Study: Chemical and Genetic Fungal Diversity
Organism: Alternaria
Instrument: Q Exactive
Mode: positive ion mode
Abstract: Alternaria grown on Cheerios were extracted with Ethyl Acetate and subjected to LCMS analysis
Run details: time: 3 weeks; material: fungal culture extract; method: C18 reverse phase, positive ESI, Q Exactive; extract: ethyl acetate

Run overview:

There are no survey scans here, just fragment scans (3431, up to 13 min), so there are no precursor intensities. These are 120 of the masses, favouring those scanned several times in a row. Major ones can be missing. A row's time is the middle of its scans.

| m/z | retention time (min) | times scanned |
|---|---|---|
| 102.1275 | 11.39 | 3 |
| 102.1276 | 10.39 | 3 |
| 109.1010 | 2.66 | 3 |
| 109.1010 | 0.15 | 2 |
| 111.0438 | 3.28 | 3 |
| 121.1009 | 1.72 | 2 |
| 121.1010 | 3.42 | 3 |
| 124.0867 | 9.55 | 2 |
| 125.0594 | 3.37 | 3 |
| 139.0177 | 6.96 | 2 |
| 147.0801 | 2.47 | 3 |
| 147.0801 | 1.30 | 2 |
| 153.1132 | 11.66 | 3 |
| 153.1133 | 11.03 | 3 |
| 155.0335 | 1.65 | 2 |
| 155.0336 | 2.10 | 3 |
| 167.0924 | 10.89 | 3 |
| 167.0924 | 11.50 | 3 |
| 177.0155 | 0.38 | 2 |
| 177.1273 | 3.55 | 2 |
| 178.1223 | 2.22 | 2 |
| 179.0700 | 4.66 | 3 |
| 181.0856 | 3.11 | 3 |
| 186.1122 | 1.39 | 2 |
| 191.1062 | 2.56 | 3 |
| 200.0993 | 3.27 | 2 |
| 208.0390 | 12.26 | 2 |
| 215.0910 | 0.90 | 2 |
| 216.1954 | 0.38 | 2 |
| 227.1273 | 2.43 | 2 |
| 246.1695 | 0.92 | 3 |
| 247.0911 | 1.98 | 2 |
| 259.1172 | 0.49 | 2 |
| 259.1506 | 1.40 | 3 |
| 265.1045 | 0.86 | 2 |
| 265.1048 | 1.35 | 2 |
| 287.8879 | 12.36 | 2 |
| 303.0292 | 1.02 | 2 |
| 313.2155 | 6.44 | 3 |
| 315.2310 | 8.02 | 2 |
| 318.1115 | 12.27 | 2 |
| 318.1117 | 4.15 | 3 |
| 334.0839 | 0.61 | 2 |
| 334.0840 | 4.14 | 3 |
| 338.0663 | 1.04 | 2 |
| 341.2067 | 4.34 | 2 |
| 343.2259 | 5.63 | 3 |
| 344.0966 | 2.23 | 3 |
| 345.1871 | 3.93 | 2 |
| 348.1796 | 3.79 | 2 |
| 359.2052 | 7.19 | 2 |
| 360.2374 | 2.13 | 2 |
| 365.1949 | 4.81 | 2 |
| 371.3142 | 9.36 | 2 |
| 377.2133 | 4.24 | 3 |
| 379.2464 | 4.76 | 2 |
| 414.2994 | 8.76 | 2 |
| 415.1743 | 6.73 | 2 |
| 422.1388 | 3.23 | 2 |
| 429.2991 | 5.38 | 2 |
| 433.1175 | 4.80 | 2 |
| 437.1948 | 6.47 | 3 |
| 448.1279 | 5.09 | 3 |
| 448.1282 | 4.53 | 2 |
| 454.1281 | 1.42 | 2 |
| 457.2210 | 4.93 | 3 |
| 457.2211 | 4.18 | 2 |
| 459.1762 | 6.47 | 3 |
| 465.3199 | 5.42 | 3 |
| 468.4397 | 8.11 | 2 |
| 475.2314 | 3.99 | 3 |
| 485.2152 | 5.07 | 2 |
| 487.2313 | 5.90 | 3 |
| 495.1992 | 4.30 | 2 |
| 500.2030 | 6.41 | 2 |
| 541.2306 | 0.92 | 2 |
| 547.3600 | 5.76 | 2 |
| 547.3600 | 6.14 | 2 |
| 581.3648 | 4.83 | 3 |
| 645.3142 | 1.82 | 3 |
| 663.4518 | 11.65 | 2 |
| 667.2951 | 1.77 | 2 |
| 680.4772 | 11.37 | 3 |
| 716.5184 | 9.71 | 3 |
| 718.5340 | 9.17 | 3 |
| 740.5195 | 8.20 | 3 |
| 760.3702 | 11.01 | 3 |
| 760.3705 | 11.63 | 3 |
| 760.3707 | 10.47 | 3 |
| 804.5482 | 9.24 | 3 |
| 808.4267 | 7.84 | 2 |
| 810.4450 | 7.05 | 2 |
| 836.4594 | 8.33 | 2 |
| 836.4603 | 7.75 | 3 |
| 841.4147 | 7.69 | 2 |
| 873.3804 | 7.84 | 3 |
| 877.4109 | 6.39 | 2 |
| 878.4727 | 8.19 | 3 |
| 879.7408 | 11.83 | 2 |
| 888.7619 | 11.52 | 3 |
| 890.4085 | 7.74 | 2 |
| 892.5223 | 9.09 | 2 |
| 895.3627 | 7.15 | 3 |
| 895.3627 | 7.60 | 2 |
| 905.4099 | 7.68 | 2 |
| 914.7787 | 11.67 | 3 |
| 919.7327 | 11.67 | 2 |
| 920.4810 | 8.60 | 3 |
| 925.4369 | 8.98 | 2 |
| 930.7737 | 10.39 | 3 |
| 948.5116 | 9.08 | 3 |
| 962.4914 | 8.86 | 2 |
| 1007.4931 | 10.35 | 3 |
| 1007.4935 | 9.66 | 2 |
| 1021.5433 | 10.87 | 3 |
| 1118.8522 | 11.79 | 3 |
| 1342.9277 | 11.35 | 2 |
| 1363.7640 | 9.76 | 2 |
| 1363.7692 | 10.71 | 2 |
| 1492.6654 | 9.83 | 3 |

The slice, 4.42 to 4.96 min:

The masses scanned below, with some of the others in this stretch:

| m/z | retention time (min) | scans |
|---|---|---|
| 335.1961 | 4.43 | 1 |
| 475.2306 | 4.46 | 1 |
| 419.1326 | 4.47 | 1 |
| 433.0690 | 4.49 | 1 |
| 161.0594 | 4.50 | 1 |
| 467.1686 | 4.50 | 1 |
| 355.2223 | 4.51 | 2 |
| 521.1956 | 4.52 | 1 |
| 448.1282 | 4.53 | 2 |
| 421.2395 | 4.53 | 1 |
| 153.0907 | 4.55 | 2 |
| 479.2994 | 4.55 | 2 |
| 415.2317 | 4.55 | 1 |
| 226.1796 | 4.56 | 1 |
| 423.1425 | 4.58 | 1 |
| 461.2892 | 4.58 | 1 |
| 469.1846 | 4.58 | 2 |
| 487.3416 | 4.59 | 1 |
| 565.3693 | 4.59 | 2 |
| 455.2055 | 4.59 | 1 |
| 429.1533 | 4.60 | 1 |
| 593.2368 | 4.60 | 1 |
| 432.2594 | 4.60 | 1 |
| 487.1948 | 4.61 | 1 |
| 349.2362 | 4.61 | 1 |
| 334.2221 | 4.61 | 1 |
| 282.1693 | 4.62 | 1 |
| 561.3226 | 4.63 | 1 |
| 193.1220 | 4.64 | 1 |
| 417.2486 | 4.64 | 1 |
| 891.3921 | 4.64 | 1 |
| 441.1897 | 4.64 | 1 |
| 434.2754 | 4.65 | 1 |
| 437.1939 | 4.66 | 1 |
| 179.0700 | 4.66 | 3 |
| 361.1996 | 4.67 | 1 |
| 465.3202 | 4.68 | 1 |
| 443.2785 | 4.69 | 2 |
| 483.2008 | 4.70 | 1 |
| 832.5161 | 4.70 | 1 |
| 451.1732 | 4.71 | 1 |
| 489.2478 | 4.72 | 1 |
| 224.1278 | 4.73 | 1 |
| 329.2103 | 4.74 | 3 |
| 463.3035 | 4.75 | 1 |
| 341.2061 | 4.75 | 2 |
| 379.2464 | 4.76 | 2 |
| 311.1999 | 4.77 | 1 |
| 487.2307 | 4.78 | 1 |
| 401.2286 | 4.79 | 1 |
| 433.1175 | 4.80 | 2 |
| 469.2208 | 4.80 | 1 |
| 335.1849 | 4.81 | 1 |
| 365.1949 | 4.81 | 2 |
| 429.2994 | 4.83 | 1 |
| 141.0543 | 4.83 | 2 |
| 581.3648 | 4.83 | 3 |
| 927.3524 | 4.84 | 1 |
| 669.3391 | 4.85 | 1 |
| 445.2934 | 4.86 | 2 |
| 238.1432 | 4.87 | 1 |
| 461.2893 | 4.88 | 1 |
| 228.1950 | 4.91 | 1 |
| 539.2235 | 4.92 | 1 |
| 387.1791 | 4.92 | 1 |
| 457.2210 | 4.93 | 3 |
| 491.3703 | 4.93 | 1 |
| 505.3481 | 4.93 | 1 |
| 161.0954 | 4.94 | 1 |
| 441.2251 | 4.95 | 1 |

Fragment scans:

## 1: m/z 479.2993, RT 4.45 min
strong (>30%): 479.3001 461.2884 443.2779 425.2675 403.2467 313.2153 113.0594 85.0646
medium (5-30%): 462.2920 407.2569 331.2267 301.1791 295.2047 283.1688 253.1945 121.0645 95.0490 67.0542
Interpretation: Ion formula C27H43O7+; adduct and structure open. Estimated probability 1.00. Class: Steroids and steroid derivatives.
Assigned peaks: 479.3001 C27H43O7+ precursor | 461.2884 C27H41O6+ (loss of H2O) | 443.2779 C27H39O5+ (loss of 2 H2O) | 425.2675 C27H37O4+ (loss of 3 H2O) | 407.2569 C27H35O3+ | 403.2467 C24H35O5+ (loss of C3H8O2) | 331.2267 C21H31O3+ | 313.2153 C21H29O2+ | 301.1791 C19H25O3+ | 253.1945 C19H25+ | 121.0645 C8H9O+ | 113.0594 C6H9O2+ | 95.0490 C6H7O+ | 85.0646 C5H9O+ | 67.0542 C5H7+

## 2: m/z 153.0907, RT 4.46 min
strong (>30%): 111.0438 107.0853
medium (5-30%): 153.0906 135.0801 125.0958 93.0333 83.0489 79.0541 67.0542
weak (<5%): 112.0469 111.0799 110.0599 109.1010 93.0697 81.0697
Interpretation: Ion formula C9H13O2+; adduct and structure open. Possibly formed in the source. Estimated probability 1.00.
Assigned peaks: 153.0906 C9H13O2+ precursor | 135.0801 C9H11O+ (loss of H2O) | 125.0958 C8H13O+ (loss of CO) | 111.0799 C7H11O+ (loss of C2H2O) | 111.0438 C6H7O2+ (loss of C3H6) | 107.0853 C8H11+ (loss of CH2O2) | 93.0333 C6H5O+ (loss of C3H8O) | 83.0489 C5H7O+ (loss of C4H6O) | 81.0697 C6H9+ (loss of C3H4O2) | 79.0541 C6H7+ (loss of C3H6O2) | 67.0542 C5H7+ (loss of C4H6O2)

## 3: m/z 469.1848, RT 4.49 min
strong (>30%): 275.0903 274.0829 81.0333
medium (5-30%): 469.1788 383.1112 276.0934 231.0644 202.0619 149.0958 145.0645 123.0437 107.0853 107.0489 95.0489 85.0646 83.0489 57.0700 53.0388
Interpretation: Tentative composition C26H29O8+. Another ion of the same compound would help confirm this. Estimated probability 0.71.
Assigned peaks: 383.1112 C21H19O7+ (loss of C5H10O) | 275.0903 C15H15O5+ | 274.0829 C15H14O5+• | 231.0644 C13H11O4+ | 149.0958 C10H13O+ | 145.0645 C10H9O+ | 123.0437 C7H7O2+ | 107.0853 C8H11+ | 107.0489 C7H7O+ | 95.0489 C6H7O+ | 85.0646 C5H9O+ | 83.0489 C5H7O+ | 81.0333 C5H5O+ | 57.0700 C4H9+ | 53.0388 C4H5+

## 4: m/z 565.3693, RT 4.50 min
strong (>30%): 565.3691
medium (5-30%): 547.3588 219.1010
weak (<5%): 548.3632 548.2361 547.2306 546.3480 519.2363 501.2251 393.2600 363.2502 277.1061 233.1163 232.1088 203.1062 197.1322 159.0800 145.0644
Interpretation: Tentative composition C30H54NaO8+. Estimated probability 0.58.
Assigned peaks: 565.3691 C30H54NaO8+ precursor | 547.3588 C30H52NaO7+ (loss of H2O) | 393.2600 C21H38NaO5+ | 363.2502 C20H36NaO4+ | 277.1061 C15H17O5+ | 233.1163 C14H17O3+ | 232.1088 C14H16O3+• | 219.1010 C13H15O3+ | 203.1062 C13H15O2+ | 197.1322 C15H17+ | 159.0800 C11H11O+ | 145.0644 C10H9O+

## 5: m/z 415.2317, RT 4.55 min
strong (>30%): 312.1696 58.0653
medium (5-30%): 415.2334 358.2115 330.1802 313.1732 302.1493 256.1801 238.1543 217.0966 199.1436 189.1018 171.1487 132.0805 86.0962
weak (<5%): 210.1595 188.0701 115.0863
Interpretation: Tentoxin, C22H30N4O4, [M+H]+, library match (level 2). SMILES CC(C)CC1NC(=O)C(C)N(C)C(=O)CNC(=O)C(=Cc2ccccc2)N(C)C1=O Isomers are not excluded. Class: Carboxylic acids and derivatives.
Assigned peaks: 415.2334 C22H31N4O4+ precursor | 358.2115 C20H28N3O3+ (loss of C2H3NO) | 330.1802 C18H24N3O3+ (loss of C4H7NO) | 312.1696 C18H22N3O2+ | 302.1493 C16H20N3O3+ | 256.1801 C16H22N3+ | 238.1543 C12H20N3O2+ | 217.0966 C12H13N2O2+ | 210.1595 C11H20N3O+ | 199.1436 C10H19N2O2+ | 189.1018 C11H13N2O+ | 188.0701 C11H10NO2+ | 171.1487 C9H19N2O+ | 132.0805 C9H10N+ | 115.0863 C5H11N2O+ | 86.0962 C5H12N+ | 58.0653 C3H8N+

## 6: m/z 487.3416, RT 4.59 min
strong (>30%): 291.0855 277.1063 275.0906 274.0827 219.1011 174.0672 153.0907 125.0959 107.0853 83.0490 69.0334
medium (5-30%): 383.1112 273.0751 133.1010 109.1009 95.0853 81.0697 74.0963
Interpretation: Tentative composition C30H47O5+. Estimated probability 0.84.
Assigned peaks: 277.1063 C15H17O5+ | 275.0906 C15H15O5+ | 219.1011 C13H15O3+ | 174.0672 C11H10O2+• | 153.0907 C9H13O2+ | 133.1010 C10H13+ | 125.0959 C8H13O+ | 109.1009 C8H13+ | 107.0853 C8H11+ | 95.0853 C7H11+ | 83.0490 C5H7O+ | 81.0697 C6H9+ | 69.0334 C4H5O+

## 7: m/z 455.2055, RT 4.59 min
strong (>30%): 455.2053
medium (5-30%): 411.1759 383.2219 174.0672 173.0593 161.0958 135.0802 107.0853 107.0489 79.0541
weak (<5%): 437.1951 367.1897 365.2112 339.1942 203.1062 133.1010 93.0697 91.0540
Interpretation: Tentative composition C26H31O7+. Estimated probability 0.51.
Assigned peaks: 455.2053 C26H31O7+ precursor | 437.1951 C26H29O6+ (loss of H2O) | 383.2219 C24H31O4+ (loss of C2O3) | 367.1897 C23H27O4+ (loss of C3H4O3) | 365.2112 C24H29O3+ (loss of C2H2O4) | 339.1942 C22H27O3+ | 203.1062 C13H15O2+ | 174.0672 C11H10O2+• | 173.0593 C11H9O2+ | 161.0958 C11H13O+ | 135.0802 C9H11O+ | 133.1010 C10H13+ | 107.0853 C8H11+ | 107.0489 C7H7O+ | 93.0697 C7H9+ | 91.0540 C7H7+ | 79.0541 C6H7+

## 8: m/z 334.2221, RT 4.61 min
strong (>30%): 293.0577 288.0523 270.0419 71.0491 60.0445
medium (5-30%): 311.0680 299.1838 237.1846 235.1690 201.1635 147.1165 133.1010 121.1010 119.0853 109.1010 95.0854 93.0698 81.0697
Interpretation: Tentative composition C16H32NO6+. Another ion of the same compound would help confirm this. Estimated probability 0.68.
Assigned peaks: 299.1838 C16H27O5+ (loss of H2O + NH3) | 237.1846 C15H25O2+ | 235.1690 C15H23O2+ | 201.1635 C15H21+ | 147.1165 C11H15+ | 133.1010 C10H13+ | 119.0853 C9H11+ | 109.1010 C8H13+ | 95.0854 C7H11+ | 93.0698 C7H9+ | 81.0697 C6H9+ | 71.0491 C4H7O+ | 60.0445 C2H6NO+

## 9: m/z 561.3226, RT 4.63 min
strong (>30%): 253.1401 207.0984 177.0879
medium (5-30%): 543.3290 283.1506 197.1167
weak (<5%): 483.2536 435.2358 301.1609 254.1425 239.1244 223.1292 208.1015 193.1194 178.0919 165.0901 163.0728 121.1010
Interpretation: Unassigned.

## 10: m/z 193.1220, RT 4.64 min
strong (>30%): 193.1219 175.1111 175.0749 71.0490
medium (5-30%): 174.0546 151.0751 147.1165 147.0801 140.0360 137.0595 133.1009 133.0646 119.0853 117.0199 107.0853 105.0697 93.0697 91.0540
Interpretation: Ion formula C12H17O2+; adduct and structure open. Estimated probability 1.00.
Assigned peaks: 193.1219 C12H17O2+ precursor | 175.1111 C12H15O+ (loss of H2O) | 151.0751 C9H11O2+ (loss of C3H6) | 147.1165 C11H15+ (loss of CH2O2) | 147.0801 C10H11O+ (loss of C2H6O) | 137.0595 C8H9O2+ (loss of C4H8) | 133.1009 C10H13+ (loss of C2H4O2) | 133.0646 C9H9O+ (loss of C3H8O) | 119.0853 C9H11+ (loss of C3H6O2) | 107.0853 C8H11+ (loss of C4H6O2) | 105.0697 C8H9+ (loss of C4H8O2) | 93.0697 C7H9+ | 91.0540 C7H7+ | 71.0490 C4H7O+

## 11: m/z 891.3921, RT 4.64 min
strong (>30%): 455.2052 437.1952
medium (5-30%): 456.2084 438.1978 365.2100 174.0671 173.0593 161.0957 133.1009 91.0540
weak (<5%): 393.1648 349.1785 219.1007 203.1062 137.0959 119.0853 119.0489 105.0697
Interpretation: Low-mass fragments fit 133.1009 C10H13+, 91.0540 C7H7+.

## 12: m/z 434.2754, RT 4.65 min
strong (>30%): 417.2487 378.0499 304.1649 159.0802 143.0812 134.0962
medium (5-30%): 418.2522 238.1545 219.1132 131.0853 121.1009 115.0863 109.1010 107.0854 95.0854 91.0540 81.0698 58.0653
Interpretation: Ion C22H36N5O4+, likely [M+NH4]+ of C22H32N4O4; structure open. Estimated probability 0.96.
Assigned peaks: 417.2487 C22H33N4O4+ (loss of NH3) | 304.1649 C16H22N3O3+ | 238.1545 C12H20N3O2+ | 219.1132 C12H15N2O2+ | 159.0802 C11H11O+ | 143.0812 C6H11N2O2+ | 134.0962 C9H12N+ | 131.0853 C10H11+ | 115.0863 C5H11N2O+ | 109.1010 C8H13+ | 107.0854 C8H11+ | 95.0854 C7H11+ | 91.0540 C7H7+ | 81.0698 C6H9+ | 58.0653 C3H8N+

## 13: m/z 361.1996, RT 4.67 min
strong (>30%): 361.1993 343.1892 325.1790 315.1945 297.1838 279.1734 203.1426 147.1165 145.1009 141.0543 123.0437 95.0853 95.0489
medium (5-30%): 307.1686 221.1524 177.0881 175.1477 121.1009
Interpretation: Ion formula C21H29O5+; adduct and structure open. Estimated probability 1.00. Class: Prenol lipids.
Assigned peaks: 361.1993 C21H29O5+ precursor | 343.1892 C21H27O4+ (loss of H2O) | 325.1790 C21H25O3+ (loss of 2 H2O) | 315.1945 C20H27O3+ (loss of CH2O2) | 307.1686 C21H23O2+ (loss of 3 H2O) | 297.1838 C20H25O2+ (loss of CH2O2 + H2O) | 279.1734 C20H23O+ | 221.1524 C14H21O2+ | 203.1426 C14H19O+ | 175.1477 C13H19+ | 147.1165 C11H15+ | 145.1009 C11H13+ | 141.0543 C7H9O3+ | 123.0437 C7H7O2+ | 95.0853 C7H11+ | 95.0489 C6H7O+

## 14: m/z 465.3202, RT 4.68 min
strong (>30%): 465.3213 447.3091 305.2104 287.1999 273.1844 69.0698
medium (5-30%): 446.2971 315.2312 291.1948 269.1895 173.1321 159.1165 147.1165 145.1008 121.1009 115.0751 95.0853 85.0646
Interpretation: Ion formula C27H45O6+; adduct and structure open. Estimated probability 1.00. Class: Steroids and steroid derivatives.
Assigned peaks: 465.3213 C27H45O6+ precursor | 447.3091 C27H43O5+ (loss of H2O) | 315.2312 C21H31O2+ | 305.2104 C19H29O3+ | 291.1948 C18H27O3+ | 287.1999 C19H27O2+ | 273.1844 C18H25O2+ | 173.1321 C13H17+ | 159.1165 C12H15+ | 147.1165 C11H15+ | 145.1008 C11H13+ | 115.0751 C6H11O2+ | 95.0853 C7H11+ | 85.0646 C5H9O+ | 69.0698 C5H9+

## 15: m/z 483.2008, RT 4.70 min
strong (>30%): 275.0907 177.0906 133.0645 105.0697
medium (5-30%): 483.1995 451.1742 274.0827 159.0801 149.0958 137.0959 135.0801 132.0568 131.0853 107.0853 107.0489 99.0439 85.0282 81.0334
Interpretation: Ion C27H31O8+, likely [M+H]+ of C27H30O8; structure open. Estimated probability 0.81.
Assigned peaks: 483.1995 C27H31O8+ precursor | 451.1742 C26H27O7+ (loss of CH4O) | 275.0907 C15H15O5+ | 274.0827 C15H14O5+• | 177.0906 C11H13O2+ | 159.0801 C11H11O+ | 149.0958 C10H13O+ | 137.0959 C9H13O+ | 135.0801 C9H11O+ | 133.0645 C9H9O+ | 132.0568 C9H8O+• | 131.0853 C10H11+ | 107.0853 C8H11+ | 107.0489 C7H7O+ | 105.0697 C8H9+ | 99.0439 C5H7O2+ | 85.0282 C4H5O2+ | 81.0334 C5H5O+

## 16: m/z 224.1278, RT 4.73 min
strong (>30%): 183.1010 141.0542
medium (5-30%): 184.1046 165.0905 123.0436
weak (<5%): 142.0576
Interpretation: Ion formula C12H18NO3+; adduct and structure open. Another ion of the same compound would help confirm this. Estimated probability 0.96.
Assigned peaks: 183.1010 C10H15O3+ (loss of C2H3N) | 165.0905 C10H13O2+ (loss of C2H5NO) | 141.0542 C7H9O3+ (loss of C5H9N) | 123.0436 C7H7O2+

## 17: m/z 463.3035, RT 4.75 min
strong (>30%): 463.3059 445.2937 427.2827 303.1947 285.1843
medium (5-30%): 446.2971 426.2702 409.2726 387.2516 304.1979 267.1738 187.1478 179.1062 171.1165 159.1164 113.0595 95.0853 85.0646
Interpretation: Ion formula C27H43O6+; adduct and structure open. Estimated probability 1.00. Class: Steroids and steroid derivatives.
Assigned peaks: 463.3059 C27H43O6+ precursor | 445.2937 C27H41O5+ (loss of H2O) | 427.2827 C27H39O4+ (loss of 2 H2O) | 409.2726 C27H37O3+ (loss of 3 H2O) | 387.2516 C24H35O4+ (loss of C3H8O2) | 303.1947 C19H27O3+ | 285.1843 C19H25O2+ | 187.1478 C14H19+ | 179.1062 C11H15O2+ | 171.1165 C13H15+ | 159.1164 C12H15+ | 113.0595 C6H9O2+ | 95.0853 C7H11+ | 85.0646 C5H9O+

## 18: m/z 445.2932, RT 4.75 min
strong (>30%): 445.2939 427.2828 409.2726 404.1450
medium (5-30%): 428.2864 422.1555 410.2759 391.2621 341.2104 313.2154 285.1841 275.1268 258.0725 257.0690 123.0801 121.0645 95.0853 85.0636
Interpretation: Ion formula C27H41O5+; adduct and structure open. Estimated probability 1.00.
Assigned peaks: 445.2939 C27H41O5+ precursor | 427.2828 C27H39O4+ (loss of H2O) | 409.2726 C27H37O3+ (loss of 2 H2O) | 391.2621 C27H35O2+ (loss of 3 H2O) | 341.2104 C22H29O3+ | 313.2154 C21H29O2+ | 285.1841 C19H25O2+ | 275.1268 C16H19O4+ | 123.0801 C8H11O+ | 121.0645 C8H9O+ | 95.0853 C7H11+ | 85.0636 C5H9O+

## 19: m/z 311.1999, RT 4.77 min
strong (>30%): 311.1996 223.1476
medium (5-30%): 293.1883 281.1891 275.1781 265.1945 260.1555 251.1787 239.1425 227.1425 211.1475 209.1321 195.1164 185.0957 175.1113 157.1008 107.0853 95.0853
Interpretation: Ion formula C21H27O2+; adduct and structure open. Estimated probability 1.00.
Assigned peaks: 311.1996 C21H27O2+ precursor | 293.1883 C21H25O+ (loss of H2O) | 281.1891 C20H25O+ (loss of CH2O) | 275.1781 C21H23+ (loss of 2 H2O) | 265.1945 C20H25+ (loss of CH2O2) | 260.1555 C20H20+• | 251.1787 C19H23+ (loss of C2H4O2) | 239.1425 C17H19O+ (loss of C4H8O) | 227.1425 C16H19O+ (loss of C5H8O) | 223.1476 C17H19+ (loss of C4H8O2) | 211.1475 C16H19+ | 209.1321 C16H17+ | 195.1164 C15H15+ | 185.0957 C13H13O+ | 175.1113 C12H15O+ | 157.1008 C12H13+ | 107.0853 C8H11+ | 95.0853 C7H11+

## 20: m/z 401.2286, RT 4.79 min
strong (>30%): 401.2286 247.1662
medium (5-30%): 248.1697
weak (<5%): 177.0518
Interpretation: Ion C22H34NaO5+, likely [M+Na]+ of C22H34O5; structure open. Estimated probability 1.00. Class: Prenol lipids.
Assigned peaks: 401.2286 C22H34NaO5+ precursor | 247.1662 C14H24NaO2+ | 177.0518 C8H10NaO3+
Structure candidates for C22H34O5 [M+Na]+, most likely first: Tricycloalternarene 7b, COC1CCC2=C(CC3C(C(C)CCC(O)C(C)(C)O)=CCC3(C)O2)C1=O 0.09 | Tricycloalternarene 7a, COC1CCC(=O)C2=C1OC1(C)CC=C(C(C)CCC(O)C(C)(C)O)C1C2 0.07 | none of these 0.84

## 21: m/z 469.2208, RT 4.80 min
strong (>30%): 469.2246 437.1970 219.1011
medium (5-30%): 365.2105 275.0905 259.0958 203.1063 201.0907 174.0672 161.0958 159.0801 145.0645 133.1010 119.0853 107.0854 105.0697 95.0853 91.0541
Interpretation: Low-mass fragments fit 133.1010 C10H13+, 119.0853 C9H11+, 107.0854 C8H11+, 105.0697 C8H9+, 95.0853 C7H11+, 91.0541 C7H7+. Possible markers: 91.0541 (benzyl or tropylium).

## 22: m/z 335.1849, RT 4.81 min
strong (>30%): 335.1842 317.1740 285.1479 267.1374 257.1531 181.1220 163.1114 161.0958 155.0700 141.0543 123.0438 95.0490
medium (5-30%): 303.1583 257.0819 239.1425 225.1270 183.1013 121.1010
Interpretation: Ion formula C19H27O5+; adduct and structure open. Estimated probability 1.00.
Assigned peaks: 335.1842 C19H27O5+ precursor | 317.1740 C19H25O4+ (loss of H2O) | 303.1583 C18H23O4+ (loss of CH4O) | 285.1479 C18H21O3+ | 267.1374 C18H19O2+ | 257.1531 C17H21O2+ (loss of C2H6O3) | 239.1425 C17H19O+ | 225.1270 C16H17O+ | 183.1013 C10H15O3+ | 181.1220 C11H17O2+ | 163.1114 C11H15O+ | 161.0958 C11H13O+ | 155.0700 C8H11O3+ | 141.0543 C7H9O3+ | 123.0438 C7H7O2+ | 95.0490 C6H7O+

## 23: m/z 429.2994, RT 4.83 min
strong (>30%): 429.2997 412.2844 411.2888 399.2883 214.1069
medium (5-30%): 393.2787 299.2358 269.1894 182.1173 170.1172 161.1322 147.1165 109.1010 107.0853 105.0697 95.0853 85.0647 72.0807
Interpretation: Ion formula C27H41O4+; adduct and structure open. Estimated probability 0.99.
Assigned peaks: 429.2997 C27H41O4+ precursor | 411.2888 C27H39O3+ (loss of H2O) | 399.2883 C26H39O3+ (loss of CH2O) | 393.2787 C27H37O2+ (loss of 2 H2O) | 299.2358 C21H31O+ | 269.1894 C19H25O+ | 161.1322 C12H17+ | 147.1165 C11H15+ | 109.1010 C8H13+ | 107.0853 C8H11+ | 105.0697 C8H9+ | 95.0853 C7H11+ | 85.0647 C5H9O+

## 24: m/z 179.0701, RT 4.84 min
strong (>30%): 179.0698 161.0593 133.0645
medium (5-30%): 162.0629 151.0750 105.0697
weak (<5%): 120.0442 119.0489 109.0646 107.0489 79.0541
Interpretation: Ion C10H11O3+, likely [M+H]+ of C10H10O3; structure open. Estimated probability 0.93.
Assigned peaks: 179.0698 C10H11O3+ precursor | 161.0593 C10H9O2+ (loss of H2O) | 151.0750 C9H11O2+ (loss of CO) | 133.0645 C9H9O+ (loss of CH2O2) | 105.0697 C8H9+ (loss of C2H2O3)

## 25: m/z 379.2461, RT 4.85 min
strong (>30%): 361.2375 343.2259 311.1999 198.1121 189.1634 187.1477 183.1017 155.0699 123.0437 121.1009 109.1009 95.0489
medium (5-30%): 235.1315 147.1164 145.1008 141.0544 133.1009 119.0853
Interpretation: Comes out with scan 20, and together they fit one molecule, C22H34O5, as [M+Na]+ there and [M+H]+ here. The ion is then C22H35O5+.
Assigned peaks: 361.2375 C22H33O4+ (loss of H2O) | 343.2259 C22H31O3+ (loss of 2 H2O) | 311.1999 C21H27O2+ | 235.1315 C14H19O3+ | 189.1634 C14H21+ | 187.1477 C14H19+ | 183.1017 C10H15O3+ | 155.0699 C8H11O3+ | 147.1164 C11H15+ | 145.1008 C11H13+ | 141.0544 C7H9O3+ | 133.1009 C10H13+ | 123.0437 C7H7O2+ | 119.0853 C9H11+ | 109.1009 C8H13+ | 95.0489 C6H7O+

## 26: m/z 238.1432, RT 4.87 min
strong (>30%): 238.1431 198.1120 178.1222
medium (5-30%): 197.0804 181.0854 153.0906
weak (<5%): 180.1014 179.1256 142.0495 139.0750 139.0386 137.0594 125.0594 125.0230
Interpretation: Ion formula C13H20NO3+; adduct and structure open. Estimated probability 1.00.
Assigned peaks: 238.1431 C13H20NO3+ precursor | 198.1120 C10H16NO3+ (loss of C3H4) | 181.0854 C10H13O3+ (loss of C3H7N) | 178.1222 C11H16NO+ (loss of C2H4O2) | 153.0906 C9H13O2+ (loss of C4H7NO) | 142.0495 C6H8NO3+ (loss of C7H12)

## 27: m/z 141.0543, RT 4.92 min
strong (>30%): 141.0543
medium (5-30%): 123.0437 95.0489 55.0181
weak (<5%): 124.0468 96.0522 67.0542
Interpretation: Ion formula C7H9O3+; adduct and structure open. Estimated probability 1.00.
Assigned peaks: 141.0543 C7H9O3+ precursor | 123.0437 C7H7O2+ (loss of H2O) | 95.0489 C6H7O+ (loss of CH2O2) | 67.0542 C5H7+ (loss of C2H2O3) | 55.0181 C3H3O+ (loss of C4H6O2)

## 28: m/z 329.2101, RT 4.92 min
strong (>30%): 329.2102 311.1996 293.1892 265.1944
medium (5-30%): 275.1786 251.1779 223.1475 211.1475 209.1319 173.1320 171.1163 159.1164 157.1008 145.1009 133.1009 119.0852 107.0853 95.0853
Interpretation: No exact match. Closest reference: 5,9-dimethyltetracyclo[11.2.1.0,.0,]hexadecane-5,14-dicarboxylic acid, CC1(C(=O)O)CCCC2(C)C3CCC4CC3(CCC12)CC4C(=O)O ([M+H-H2O]+ 317.2111), shifted by +12.0000 (+C). Ion formula C21H29O3+. The scaffold is a hypothesis.
Assigned peaks: 329.2102 C21H29O3+ precursor | 311.1996 C21H27O2+ (loss of H2O) | 293.1892 C21H25O+ (loss of 2 H2O) | 275.1786 C21H23+ (loss of 3 H2O) | 265.1944 C20H25+ (loss of CH2O2 + H2O) | 223.1475 C17H19+ | 211.1475 C16H19+ | 209.1319 C16H17+ | 173.1320 C13H17+ | 171.1163 C13H15+ | 159.1164 C12H15+ | 157.1008 C12H13+ | 145.1009 C11H13+ | 133.1009 C10H13+ | 119.0852 C9H11+ | 107.0853 C8H11+ | 95.0853 C7H11+

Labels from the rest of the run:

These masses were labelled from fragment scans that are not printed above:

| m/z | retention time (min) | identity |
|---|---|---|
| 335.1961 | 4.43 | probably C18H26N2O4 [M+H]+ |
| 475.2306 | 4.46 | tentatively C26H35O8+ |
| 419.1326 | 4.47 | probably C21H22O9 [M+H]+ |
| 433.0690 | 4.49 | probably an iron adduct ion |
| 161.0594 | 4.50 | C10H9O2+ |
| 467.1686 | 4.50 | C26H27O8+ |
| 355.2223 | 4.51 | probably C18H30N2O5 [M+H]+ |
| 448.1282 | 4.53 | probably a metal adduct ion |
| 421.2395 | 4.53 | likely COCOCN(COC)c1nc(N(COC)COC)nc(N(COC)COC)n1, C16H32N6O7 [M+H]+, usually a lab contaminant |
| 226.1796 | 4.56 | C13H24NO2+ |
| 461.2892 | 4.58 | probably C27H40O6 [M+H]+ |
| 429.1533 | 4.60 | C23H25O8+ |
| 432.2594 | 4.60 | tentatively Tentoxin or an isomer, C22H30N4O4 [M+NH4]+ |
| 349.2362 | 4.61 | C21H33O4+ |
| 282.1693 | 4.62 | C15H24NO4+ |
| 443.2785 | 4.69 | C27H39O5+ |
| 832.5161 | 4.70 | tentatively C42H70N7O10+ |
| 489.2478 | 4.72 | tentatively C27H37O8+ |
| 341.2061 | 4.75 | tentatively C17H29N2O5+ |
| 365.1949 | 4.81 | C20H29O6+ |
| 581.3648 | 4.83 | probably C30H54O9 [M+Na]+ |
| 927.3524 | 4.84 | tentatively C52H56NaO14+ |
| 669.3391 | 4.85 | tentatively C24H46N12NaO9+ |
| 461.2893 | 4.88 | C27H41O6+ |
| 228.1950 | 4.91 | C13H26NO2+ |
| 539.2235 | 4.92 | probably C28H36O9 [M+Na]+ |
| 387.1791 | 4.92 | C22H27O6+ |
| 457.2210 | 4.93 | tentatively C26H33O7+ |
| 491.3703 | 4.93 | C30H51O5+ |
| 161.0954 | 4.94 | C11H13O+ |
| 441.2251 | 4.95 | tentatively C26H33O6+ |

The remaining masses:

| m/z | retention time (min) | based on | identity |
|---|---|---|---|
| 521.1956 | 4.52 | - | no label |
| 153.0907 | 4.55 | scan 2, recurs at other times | C9H13O2+ (perhaps background, or a peak's tail) |
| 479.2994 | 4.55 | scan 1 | C27H43O7+ |
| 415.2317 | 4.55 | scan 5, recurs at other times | putatively Tentoxin or an isomer, C22H30N4O4 [M+H]+ (perhaps background, or a peak's tail) |
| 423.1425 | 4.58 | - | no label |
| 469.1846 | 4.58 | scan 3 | tentatively C26H29O8+ |
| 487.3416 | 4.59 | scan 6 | tentatively C30H47O5+ |
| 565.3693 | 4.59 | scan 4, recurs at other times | tentatively C30H54NaO8+ (perhaps background, or a peak's tail) |
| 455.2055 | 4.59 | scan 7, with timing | tentatively C26H31O7+, though it may just be [M+K]+ of the molecule that gives 434.2754 (C22H32N4O4) |
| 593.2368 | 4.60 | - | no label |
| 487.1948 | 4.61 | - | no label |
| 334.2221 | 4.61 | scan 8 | tentatively C16H32NO6+ |
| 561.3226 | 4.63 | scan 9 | no label |
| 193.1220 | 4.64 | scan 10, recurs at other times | C12H17O2+ (perhaps background, or a peak's tail) |
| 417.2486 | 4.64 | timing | probably [M+H]+ of the molecule that gives 434.2754 (C22H32N4O4) |
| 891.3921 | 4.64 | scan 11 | no label |
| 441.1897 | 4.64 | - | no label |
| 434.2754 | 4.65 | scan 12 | probably C22H32N4O4 [M+NH4]+ |
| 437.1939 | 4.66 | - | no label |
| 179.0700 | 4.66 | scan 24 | probably C10H10O3 [M+H]+ |
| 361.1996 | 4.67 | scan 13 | C21H29O5+ |
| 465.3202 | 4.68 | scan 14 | C27H45O6+ |
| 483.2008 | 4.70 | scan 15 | probably C27H30O8 [M+H]+ |
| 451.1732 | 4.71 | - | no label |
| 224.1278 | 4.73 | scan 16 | probably C12H18NO3+ |
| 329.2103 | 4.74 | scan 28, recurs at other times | C21H29O3+ (perhaps background, or a peak's tail) |
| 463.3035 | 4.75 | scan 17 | C27H43O6+ |
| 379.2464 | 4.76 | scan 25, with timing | probably [M+H]+ of the molecule that gives 401.2286 (C22H34O5) |
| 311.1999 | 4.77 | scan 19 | C21H27O2+ |
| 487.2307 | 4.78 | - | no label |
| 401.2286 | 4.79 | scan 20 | probably C22H34O5 [M+Na]+ |
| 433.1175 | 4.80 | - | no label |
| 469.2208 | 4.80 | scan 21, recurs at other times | no label (perhaps background, or a peak's tail) |
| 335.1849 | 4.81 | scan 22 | C19H27O5+ |
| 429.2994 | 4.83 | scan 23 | C27H41O4+ |
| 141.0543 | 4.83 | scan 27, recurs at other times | C7H9O3+ (perhaps background, or a peak's tail) |
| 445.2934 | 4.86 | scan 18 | C27H41O5+ |
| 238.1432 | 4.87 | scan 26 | C13H20NO3+ |
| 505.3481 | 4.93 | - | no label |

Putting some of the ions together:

- At 4.65 min, 2 masses probably come from one molecule, C22H32N4O4: 434.2754 [M+NH4]+ and 417.2486 [M+H]+.
- At 4.79 min, 2 masses probably come from one molecule, C22H34O5: 401.2286 [M+Na]+ and 379.2464 [M+H]+.